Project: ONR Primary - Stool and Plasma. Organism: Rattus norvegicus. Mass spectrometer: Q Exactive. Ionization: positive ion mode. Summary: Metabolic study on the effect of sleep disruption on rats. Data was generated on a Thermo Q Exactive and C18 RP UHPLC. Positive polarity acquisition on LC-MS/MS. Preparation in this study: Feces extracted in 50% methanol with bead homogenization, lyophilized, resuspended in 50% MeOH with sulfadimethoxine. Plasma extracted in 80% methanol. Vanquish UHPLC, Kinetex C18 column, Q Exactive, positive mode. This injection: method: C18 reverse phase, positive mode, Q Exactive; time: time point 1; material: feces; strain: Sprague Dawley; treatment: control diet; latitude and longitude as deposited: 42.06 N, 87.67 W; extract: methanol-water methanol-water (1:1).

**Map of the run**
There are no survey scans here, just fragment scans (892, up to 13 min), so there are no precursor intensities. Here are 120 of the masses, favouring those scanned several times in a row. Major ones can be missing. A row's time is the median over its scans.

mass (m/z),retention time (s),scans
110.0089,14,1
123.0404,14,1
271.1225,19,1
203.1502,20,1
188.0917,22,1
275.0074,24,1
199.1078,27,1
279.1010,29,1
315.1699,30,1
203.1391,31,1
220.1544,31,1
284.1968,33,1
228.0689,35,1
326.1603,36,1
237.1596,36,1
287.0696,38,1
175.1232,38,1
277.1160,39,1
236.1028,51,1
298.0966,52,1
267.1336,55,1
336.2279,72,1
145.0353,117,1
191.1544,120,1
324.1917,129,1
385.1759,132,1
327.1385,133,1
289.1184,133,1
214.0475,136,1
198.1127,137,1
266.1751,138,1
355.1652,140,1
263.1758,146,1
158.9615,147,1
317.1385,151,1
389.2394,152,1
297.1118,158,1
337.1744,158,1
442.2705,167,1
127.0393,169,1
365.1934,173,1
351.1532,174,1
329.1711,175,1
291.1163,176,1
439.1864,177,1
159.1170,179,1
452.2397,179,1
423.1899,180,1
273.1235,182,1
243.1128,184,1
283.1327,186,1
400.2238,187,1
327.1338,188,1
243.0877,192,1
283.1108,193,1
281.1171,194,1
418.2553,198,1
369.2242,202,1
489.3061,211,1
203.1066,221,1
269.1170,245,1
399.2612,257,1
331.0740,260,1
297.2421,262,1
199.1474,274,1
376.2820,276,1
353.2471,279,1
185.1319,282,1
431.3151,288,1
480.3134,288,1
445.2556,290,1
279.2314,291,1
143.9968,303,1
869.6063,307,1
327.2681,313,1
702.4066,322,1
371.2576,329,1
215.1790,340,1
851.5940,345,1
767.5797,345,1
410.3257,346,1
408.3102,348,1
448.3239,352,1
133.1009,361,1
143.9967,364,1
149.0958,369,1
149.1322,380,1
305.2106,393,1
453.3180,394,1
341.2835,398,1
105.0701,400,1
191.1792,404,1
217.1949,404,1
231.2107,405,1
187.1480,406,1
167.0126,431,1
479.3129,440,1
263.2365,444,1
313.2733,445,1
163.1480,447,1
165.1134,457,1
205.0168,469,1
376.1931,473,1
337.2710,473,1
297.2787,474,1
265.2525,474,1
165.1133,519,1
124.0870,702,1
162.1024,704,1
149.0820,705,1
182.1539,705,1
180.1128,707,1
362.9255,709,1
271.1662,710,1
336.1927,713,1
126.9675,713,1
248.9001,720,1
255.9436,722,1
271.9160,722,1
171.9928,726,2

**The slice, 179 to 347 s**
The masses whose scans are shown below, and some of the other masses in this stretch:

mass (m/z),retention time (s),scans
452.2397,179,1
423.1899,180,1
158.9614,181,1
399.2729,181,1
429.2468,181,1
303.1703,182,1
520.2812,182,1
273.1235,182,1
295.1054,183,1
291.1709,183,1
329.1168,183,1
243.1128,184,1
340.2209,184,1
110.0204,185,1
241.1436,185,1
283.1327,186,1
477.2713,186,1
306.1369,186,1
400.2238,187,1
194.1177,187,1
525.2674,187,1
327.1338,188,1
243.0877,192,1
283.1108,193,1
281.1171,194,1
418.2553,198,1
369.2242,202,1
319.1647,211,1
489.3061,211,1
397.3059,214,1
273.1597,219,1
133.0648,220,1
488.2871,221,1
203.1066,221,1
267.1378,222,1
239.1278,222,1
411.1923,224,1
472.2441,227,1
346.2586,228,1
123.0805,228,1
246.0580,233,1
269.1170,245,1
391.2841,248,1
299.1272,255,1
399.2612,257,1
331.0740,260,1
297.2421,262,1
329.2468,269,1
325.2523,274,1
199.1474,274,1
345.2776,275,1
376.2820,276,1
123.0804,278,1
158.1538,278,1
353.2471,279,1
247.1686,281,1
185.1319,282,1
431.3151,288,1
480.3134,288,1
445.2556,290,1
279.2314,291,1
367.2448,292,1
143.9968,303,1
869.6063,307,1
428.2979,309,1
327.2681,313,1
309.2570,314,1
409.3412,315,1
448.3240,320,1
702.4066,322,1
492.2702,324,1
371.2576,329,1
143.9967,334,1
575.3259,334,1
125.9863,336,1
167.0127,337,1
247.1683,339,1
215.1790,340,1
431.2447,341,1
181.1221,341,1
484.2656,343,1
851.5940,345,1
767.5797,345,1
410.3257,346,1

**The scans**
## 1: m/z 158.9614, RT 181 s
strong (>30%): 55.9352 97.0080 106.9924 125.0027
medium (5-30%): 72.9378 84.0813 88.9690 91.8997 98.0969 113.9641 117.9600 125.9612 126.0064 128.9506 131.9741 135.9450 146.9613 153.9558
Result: Reads as salt cluster ion.

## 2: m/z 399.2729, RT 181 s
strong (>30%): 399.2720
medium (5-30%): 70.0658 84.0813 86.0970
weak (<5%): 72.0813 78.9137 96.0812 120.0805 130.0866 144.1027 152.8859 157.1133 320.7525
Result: Low-mass fragments fit 144.1027 C7H14NO2+, 130.0866 C6H12NO2+, 120.0805 C8H10N+, 96.0812 C6H10N+, 86.0970 C5H12N+, 84.0813 C5H10N+, 72.0813 C4H10N+, 70.0658 C4H8N+. Formula: undetermined. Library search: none.

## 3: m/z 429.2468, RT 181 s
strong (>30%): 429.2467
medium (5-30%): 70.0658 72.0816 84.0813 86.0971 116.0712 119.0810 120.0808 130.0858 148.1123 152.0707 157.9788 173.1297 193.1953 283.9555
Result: Low-mass fragments fit 152.0707 C8H10NO2+, 148.1123 C10H14N+, 120.0808 C8H10N+, 116.0712 C5H10NO2+, 86.0971 C5H12N+, 84.0813 C5H10N+, 72.0816 C4H10N+, 70.0658 C4H8N+. Formula: undetermined. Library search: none.

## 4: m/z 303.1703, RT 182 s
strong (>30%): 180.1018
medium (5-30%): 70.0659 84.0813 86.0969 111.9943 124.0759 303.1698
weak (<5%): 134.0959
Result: Ion formula probably C17H23N2O3+.
Peaks:
- m/z 303.1698 C17H23N2O3+ precursor
- m/z 180.1018 C10H14NO2+
- m/z 134.0959 C9H12N+
- m/z 124.0759 C7H10NO+
- m/z 86.0969 C5H12N+
- m/z 84.0813 C5H10N+
- m/z 70.0659 C4H8N+

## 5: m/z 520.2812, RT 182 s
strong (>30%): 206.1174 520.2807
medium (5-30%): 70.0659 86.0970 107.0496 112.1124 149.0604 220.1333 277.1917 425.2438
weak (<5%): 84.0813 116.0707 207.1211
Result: Ion C22H42N5O7S+, likely [M+H]+ of C22H41N5O7S; structure open. This scan alone may not settle the call.
Peaks:
- m/z 520.2807 C22H42N5O7S+ precursor
- m/z 425.2438 C17H37N4O6S+
- m/z 277.1917 C16H25N2O2+
- m/z 220.1333 C13H18NO2+
- m/z 206.1174 C12H16NO2+
- m/z 149.0604 C9H9O2+
- m/z 116.0707 C5H10NO2+
- m/z 112.1124 C7H14N+
- m/z 107.0496 C7H7O+
- m/z 86.0970 C5H12N+
- m/z 70.0659 C4H8N+

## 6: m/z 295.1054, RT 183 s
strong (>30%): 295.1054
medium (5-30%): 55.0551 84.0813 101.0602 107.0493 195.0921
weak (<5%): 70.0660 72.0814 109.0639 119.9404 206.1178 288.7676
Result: Ion C15H16N2NaO3+, likely [M+Na]+ of C15H16N2O3; structure open. Another ion of the same compound would help confirm this.
Peaks:
- m/z 295.1054 C15H16N2NaO3+ precursor
- m/z 195.0921 C13H11N2+
- m/z 107.0493 C7H7O+
- m/z 101.0602 C5H9O2+
- m/z 84.0813 C5H10N+
- m/z 72.0814 C4H10N+
- m/z 70.0660 C4H8N+
- m/z 55.0551 C4H7+

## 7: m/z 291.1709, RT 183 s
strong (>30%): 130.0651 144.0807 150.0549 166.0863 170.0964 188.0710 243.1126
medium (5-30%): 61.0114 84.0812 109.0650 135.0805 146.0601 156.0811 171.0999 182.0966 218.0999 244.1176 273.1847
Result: Ion formula probably C19H24NaO+. Another ion of the same compound would help confirm this. Much of the strong signal is not assigned to this ion.

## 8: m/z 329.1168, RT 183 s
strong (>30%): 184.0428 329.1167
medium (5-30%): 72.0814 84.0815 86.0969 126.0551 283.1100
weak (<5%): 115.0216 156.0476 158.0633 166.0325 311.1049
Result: Ion formula probably C14H21N2O5S+.
Peaks:
- m/z 329.1167 C14H21N2O5S+ precursor
- m/z 184.0428 C8H10NO2S+
- m/z 156.0476 C7H10NOS+
- m/z 126.0551 C6H8NO2+
- m/z 86.0969 C5H12N+
- m/z 84.0815 C5H10N+
- m/z 72.0814 C4H10N+

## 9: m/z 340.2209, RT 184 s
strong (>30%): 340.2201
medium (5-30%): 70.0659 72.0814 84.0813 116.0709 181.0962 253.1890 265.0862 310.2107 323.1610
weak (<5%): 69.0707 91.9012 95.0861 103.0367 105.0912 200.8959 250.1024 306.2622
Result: Ion C15H31N3NaO4+, likely [M+Na]+ of C15H31N3O4; structure open. Another ion of the same compound would help confirm this.
Peaks:
- m/z 340.2201 C15H31N3NaO4+ precursor
- m/z 310.2107 C14H29N3NaO3+
- m/z 253.1890 C12H26N2NaO2+
- m/z 116.0709 C5H10NO2+
- m/z 105.0912 C5H13O2+
- m/z 95.0861 C7H11+
- m/z 84.0813 C5H10N+
- m/z 72.0814 C4H10N+
- m/z 70.0659 C4H8N+
- m/z 69.0707 C5H9+

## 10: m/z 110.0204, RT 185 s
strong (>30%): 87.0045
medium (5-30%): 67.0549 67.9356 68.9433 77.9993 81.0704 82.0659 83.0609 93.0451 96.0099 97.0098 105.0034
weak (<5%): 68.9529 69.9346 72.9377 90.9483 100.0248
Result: Reads as inorganic or metal-containing ion. This scan alone may not settle the call.

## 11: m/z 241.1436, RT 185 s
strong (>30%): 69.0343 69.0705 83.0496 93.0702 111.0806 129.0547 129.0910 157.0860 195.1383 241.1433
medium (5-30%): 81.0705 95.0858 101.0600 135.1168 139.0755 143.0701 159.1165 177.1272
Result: Losses from the precursor: CH2O2 to 195.1383, CH2O2 + H2O to 177.1272, C6H10O4 to 95.0858. Low-mass fragments fit 157.0860 C8H13O3+, 135.1168 C10H15+, 129.0547 C6H9O3+, 111.0806 C7H11O+, 101.0600 C5H9O2+, 95.0858 C7H11+, 93.0702 C7H9+, 83.0496 C5H7O+, 81.0705 C6H9+, 69.0705 C5H9+, 69.0343 C4H5O+. Formula: undetermined. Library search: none.

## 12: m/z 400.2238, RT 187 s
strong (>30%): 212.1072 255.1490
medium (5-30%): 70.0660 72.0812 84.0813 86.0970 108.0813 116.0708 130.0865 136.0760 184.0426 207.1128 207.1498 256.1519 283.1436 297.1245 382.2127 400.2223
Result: Low-mass fragments fit 136.0760 C8H10NO+, 130.0865 C6H12NO2+, 116.0708 C5H10NO2+, 108.0813 C7H10N+, 86.0970 C5H12N+, 84.0813 C5H10N+, 72.0812 C4H10N+, 70.0660 C4H8N+. Ranked ion formulas (unconfirmed): C22H30N3O4+, score 0.35. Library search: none.

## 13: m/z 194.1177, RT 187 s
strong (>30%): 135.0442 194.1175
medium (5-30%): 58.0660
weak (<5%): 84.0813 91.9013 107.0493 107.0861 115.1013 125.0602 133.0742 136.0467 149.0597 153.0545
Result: Tentatively (4-carboxyphenyl)methyl-trimethylazanium, C[N+](C)(C)Cc1ccc(C(=O)O)cc1 (C11H16NO2, [M]+).
Structure candidates for C11H16NO2 [M]+, most likely first:
- 0.56 (4-carboxyphenyl)methyl-trimethylazanium, C[N+](C)(C)Cc1ccc(C(=O)O)cc1
- 0.06 (3-carboxyphenyl)methyl-trimethylazanium, C[N+](C)(C)Cc1cccc(C(=O)O)c1
- 0.38 not listed
Peaks:
- m/z 194.1175 C11H16NO2+ precursor
- m/z 149.0597 C9H9O2+
- m/z 135.0442 C8H7O2+
- m/z 125.0602 C7H9O2+
- m/z 107.0493 C7H7O+
- m/z 58.0660 C3H8N+

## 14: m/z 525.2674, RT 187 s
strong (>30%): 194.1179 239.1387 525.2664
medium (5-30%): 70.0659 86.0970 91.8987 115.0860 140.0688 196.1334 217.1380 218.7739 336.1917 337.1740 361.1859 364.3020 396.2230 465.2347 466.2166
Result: Low-mass fragments fit 86.0970 C5H12N+, 70.0659 C4H8N+. Formula: undetermined. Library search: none.

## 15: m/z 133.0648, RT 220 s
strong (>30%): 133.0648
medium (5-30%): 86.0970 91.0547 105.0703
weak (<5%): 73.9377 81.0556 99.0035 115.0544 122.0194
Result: Losses from the precursor: H2O to 115.0544, CO to 105.0703, C2H2O to 91.0547. Low-mass fragments fit 115.0544 C9H7+, 105.0703 C8H9+, 91.0547 C7H7+, 86.0970 C5H12N+. Formula: undetermined. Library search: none.

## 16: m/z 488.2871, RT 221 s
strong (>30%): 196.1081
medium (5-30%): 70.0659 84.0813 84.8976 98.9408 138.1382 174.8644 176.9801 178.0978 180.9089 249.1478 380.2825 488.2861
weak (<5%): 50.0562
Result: Low-mass fragments fit 84.0813 C5H10N+, 70.0659 C4H8N+. Formula: undetermined. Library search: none.

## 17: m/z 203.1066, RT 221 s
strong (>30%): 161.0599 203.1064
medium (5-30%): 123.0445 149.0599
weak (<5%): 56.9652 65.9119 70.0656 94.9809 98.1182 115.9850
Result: Losses from the precursor: C3H6 to 161.0599. Low-mass fragments fit 123.0445 C7H7O2+, 70.0656 C4H8N+. Formula: undetermined. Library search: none.

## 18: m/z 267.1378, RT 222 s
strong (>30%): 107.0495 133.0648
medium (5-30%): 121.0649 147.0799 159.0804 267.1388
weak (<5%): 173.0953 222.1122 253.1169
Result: Ion C18H19O2+, likely [M+H]+ of C18H18O2; structure open.
Structure candidates for C18H18O2 [M+H]+, most likely first:
- 0.08 4b,5,6,10b,11,12-hexahydrochrysene-2,8-diol, Oc1ccc2c(c1)CCC1c3ccc(O)cc3CCC21
- 0.05 Oc1ccc2c(c1)CCC1(C2)Cc2ccc(O)cc2C1
- 0.04 Oc1ccc2c(c1)CC1(CC2)Cc2ccc(O)cc2C1
- 0.83 not listed
Peaks:
- m/z 267.1388 C18H19O2+ precursor
- m/z 159.0804 C11H11O+
- m/z 147.0799 C10H11O+
- m/z 133.0648 C9H9O+
- m/z 121.0649 C8H9O+
- m/z 107.0495 C7H7O+

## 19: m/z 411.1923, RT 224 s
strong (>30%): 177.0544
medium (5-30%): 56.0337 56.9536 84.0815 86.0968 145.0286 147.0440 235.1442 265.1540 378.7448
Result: Likely COc1cc(C=CC(=O)NCCCCNC(=O)C=Cc2ccc(O)cc2)ccc1O (C23H26N2O5, [M+H]+).
Structure candidates for C23H26N2O5 [M+H]+, most likely first:
- 0.71 COc1cc(C=CC(=O)NCCCCNC(=O)C=Cc2ccc(O)cc2)ccc1O
- 0.04 Coumaroyl feruloylputrescine, COc1cc(C=CC(=O)N(CCCCN)C(=O)C=Cc2ccc(O)cc2)ccc1O
- 0.25 not listed
Peaks:
- m/z 265.1540 C14H21N2O3+
- m/z 235.1442 C13H19N2O2+
- m/z 177.0544 C10H9O3+ feruloyl acylium
- m/z 147.0440 C9H7O2+ coumaroyl acylium
- m/z 145.0286 C9H5O2+
- m/z 86.0968 C5H12N+
- m/z 84.0815 C5H10N+

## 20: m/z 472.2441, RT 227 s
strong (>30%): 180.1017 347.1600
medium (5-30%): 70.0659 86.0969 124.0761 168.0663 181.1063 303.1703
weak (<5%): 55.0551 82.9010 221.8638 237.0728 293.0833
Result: Ion formula probably C25H34N3O6+. Another ion of the same compound would help confirm this.
Peaks:
- m/z 347.1600 C18H23N2O5+
- m/z 303.1703 C17H23N2O3+
- m/z 180.1017 C10H14NO2+
- m/z 168.0663 C8H10NO3+
- m/z 124.0761 C7H10NO+
- m/z 86.0969 C5H12N+
- m/z 70.0659 C4H8N+

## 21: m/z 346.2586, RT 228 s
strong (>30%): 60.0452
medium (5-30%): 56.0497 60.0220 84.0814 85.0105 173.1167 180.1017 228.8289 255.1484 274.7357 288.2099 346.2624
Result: Low-mass fragments fit 84.0814 C5H10N+, 60.0452 C2H6NO+, 56.0497 C3H6N+. Ranked ion formulas (unconfirmed): C18H36NO5+, score 0.48. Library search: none.

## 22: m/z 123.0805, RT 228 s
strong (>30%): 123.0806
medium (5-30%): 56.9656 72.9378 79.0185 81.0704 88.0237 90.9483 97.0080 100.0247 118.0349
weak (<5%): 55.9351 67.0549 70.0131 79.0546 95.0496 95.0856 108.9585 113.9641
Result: Ion C8H11O+, likely [M+H]+ of C8H10O; structure open.

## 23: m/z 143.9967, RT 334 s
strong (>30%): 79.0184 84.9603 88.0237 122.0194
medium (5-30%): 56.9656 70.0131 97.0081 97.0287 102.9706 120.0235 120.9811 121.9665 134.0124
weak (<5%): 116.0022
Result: Low-mass fragments fit 97.0287 C5H5O2+, 79.0184 C5H3O+. Formula: undetermined. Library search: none.

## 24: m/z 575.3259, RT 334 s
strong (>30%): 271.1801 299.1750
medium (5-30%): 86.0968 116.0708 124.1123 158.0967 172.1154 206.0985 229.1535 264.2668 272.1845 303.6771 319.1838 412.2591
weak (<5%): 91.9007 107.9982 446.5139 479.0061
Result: Low-mass fragments fit 158.0967 C11H12N+, 124.1123 C8H14N+, 116.0708 C5H10NO2+, 86.0968 C5H12N+. Formula: undetermined. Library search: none.

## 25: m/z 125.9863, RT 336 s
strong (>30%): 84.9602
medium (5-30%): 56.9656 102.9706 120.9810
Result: Reads as calcium adduct ion (CaC3H4NO2+).

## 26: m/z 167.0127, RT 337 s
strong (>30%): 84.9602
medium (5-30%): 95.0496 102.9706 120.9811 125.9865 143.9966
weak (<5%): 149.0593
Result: Reads as inorganic or metal-containing ion.

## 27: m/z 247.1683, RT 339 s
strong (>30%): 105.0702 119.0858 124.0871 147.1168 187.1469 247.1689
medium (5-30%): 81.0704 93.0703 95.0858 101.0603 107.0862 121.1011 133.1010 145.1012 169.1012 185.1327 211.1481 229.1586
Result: Ion formula C16H23O2+; adduct and structure open.
Peaks:
- m/z 247.1689 C16H23O2+ precursor
- m/z 229.1586 C16H21O+
- m/z 211.1481 C16H19+
- m/z 185.1327 C14H17+
- m/z 169.1012 C13H13+
- m/z 147.1168 C11H15+
- m/z 145.1012 C11H13+
- m/z 133.1010 C10H13+
- m/z 121.1011 C9H13+
- m/z 119.0858 C9H11+
- m/z 107.0862 C8H11+
- m/z 105.0702 C8H9+
- m/z 101.0603 C5H9O2+
- m/z 95.0858 C7H11+
- m/z 93.0703 C7H9+
- m/z 81.0704 C6H9+

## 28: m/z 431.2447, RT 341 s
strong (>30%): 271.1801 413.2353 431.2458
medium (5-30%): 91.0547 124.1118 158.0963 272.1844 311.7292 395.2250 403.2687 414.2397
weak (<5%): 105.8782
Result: Losses from the precursor: H2O to 413.2353, 2 H2O to 395.2250. Low-mass fragments fit 158.0963 C11H12N+, 124.1118 C8H14N+, 91.0547 C7H7+. Ranked ion formulas (unconfirmed): C25H36ClN2O2+, score 0.10. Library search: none.

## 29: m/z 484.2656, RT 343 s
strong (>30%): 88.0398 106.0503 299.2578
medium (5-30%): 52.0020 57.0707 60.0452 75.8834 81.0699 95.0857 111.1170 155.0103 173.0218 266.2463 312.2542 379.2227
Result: A weak lead: LPS 15:0, C21H42NO9P, [M+H]+.
Peaks:
- m/z 312.2542 C18H34NO3+
- m/z 299.2578 C18H35O3+
- m/z 173.0218 C3H10O6P+
- m/z 155.0103 C3H8O5P+
- m/z 111.1170 C8H15+
- m/z 106.0503 C3H8NO3+
- m/z 95.0857 C7H11+
- m/z 88.0398 C3H6NO2+
- m/z 81.0699 C6H9+
- m/z 60.0452 C2H6NO+
- m/z 57.0707 C4H9+

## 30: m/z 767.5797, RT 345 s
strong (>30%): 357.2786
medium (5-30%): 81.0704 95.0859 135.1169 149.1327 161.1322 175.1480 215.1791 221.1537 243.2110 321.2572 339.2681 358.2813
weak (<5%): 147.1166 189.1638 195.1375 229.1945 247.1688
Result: [M+H]+ of C48H78O7; a weak lead is CC(CCC(=O)OC1CCC2(C)C(CCC3C2CC(O)C2(C)C(C(C)CCC(=O)O)CCC32)C1)C1CCC2C3CCC4CC(O)CCC4(C)C3CC(O)C12C or something close to it.
Peaks:
- m/z 357.2786 C24H37O2+
- m/z 339.2681 C24H35O+
- m/z 321.2572 C24H33+
- m/z 247.1688 C16H23O2+
- m/z 243.2110 C18H27+
- m/z 229.1945 C17H25+
- m/z 221.1537 C14H21O2+
- m/z 215.1791 C16H23+
- m/z 195.1375 C12H19O2+
- m/z 189.1638 C14H21+
- m/z 175.1480 C13H19+
- m/z 161.1322 C12H17+
- m/z 149.1327 C11H17+
- m/z 147.1166 C11H15+
- m/z 135.1169 C10H15+
- m/z 95.0859 C7H11+
- m/z 81.0704 C6H9+

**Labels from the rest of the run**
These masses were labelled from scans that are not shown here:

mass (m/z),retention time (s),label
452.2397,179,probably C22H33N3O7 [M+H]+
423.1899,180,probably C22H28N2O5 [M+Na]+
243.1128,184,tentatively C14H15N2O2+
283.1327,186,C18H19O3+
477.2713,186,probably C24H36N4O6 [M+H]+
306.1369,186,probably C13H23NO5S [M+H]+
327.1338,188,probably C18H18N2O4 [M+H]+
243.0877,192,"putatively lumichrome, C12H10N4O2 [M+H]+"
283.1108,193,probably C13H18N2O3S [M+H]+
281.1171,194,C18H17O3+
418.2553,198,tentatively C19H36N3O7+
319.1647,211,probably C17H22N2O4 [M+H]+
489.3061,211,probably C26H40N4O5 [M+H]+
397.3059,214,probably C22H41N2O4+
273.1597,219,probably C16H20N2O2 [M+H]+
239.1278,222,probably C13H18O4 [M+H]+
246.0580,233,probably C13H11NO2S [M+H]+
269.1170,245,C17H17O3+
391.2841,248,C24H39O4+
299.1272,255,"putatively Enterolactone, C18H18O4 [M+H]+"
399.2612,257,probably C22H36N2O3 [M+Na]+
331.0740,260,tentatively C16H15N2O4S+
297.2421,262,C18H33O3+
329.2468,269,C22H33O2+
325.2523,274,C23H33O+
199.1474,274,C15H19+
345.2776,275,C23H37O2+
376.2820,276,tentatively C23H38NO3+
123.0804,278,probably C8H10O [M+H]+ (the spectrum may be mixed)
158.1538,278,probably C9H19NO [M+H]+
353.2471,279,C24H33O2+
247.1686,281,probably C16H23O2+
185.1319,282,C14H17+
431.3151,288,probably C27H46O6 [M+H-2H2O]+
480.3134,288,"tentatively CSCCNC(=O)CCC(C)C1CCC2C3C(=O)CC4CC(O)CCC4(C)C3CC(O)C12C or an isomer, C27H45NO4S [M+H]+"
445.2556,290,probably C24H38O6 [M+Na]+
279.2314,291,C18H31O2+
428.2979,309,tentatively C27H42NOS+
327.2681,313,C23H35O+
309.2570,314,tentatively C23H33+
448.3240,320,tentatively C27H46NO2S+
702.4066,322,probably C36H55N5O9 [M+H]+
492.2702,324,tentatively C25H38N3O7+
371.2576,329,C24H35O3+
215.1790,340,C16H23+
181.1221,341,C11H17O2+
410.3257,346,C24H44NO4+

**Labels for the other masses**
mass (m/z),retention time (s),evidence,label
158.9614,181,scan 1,probably a salt cluster ion
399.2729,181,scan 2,unassigned
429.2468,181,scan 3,unassigned
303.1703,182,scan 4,tentatively C17H23N2O3+
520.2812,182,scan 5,probably C22H41N5O7S [M+H]+
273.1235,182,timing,probably [M+H]+ of the molecule that gives 295.1054 (C15H16N2O3)
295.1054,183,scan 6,probably C15H16N2O3 [M+Na]+
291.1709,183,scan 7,tentatively C19H24NaO+ (the spectrum may be mixed)
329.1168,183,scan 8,tentatively C14H21N2O5S+
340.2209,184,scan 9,probably C15H31N3O4 [M+Na]+
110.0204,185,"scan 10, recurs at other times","probably an inorganic or metal-containing ion (perhaps background, or a peak's tail)"
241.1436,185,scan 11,unassigned
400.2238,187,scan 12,unassigned
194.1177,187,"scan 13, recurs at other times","tentatively (4-carboxyphenyl)methyl-trimethylazanium, C11H16NO2 [M]+, usually a lab contaminant (perhaps background, or a peak's tail)"
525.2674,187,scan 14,unassigned
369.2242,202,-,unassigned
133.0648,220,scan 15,unassigned
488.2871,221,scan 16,unassigned
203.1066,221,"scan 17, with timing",probably [M+H-2H2O]+ of the molecule that gives 239.1278 (C13H18O4)
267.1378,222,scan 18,probably C18H18O2 [M+H]+
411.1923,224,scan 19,"likely COc1cc(C=CC(=O)NCCCCNC(=O)C=Cc2ccc(O)cc2)ccc1O, C23H26N2O5 [M+H]+"
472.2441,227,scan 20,tentatively C25H34N3O6+
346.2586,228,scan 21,unassigned
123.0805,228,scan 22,probably C8H10O [M+H]+
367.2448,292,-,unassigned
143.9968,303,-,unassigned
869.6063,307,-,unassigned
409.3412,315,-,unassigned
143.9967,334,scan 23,unassigned
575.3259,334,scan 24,unassigned
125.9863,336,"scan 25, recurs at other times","probably a calcium adduct ion (perhaps background, or a peak's tail)"
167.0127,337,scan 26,probably an inorganic or metal-containing ion
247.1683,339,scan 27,C16H23O2+
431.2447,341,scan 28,unassigned
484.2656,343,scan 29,"tentatively LPS 15:0, C21H42NO9P [M+H]+"
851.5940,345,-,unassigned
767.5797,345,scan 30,"tentatively CC(CCC(=O)OC1CCC2(C)C(CCC3C2CC(O)C2(C)C(C(C)CCC(=O)O)CCC32)C1)C1CCC2C3CCC4CC(O)CCC4(C)C3CC(O)C12C or an isomer, C48H78O7 [M+H]+"

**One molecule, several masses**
- At 183 s, 2 masses probably come from one molecule, C15H16N2O3: 295.1054 [M+Na]+ and 273.1235 [M+H]+.
- At 222 s, 2 masses probably come from one molecule, C13H18O4: 239.1278 [M+H]+ and 203.1066 [M+H-2H2O]+.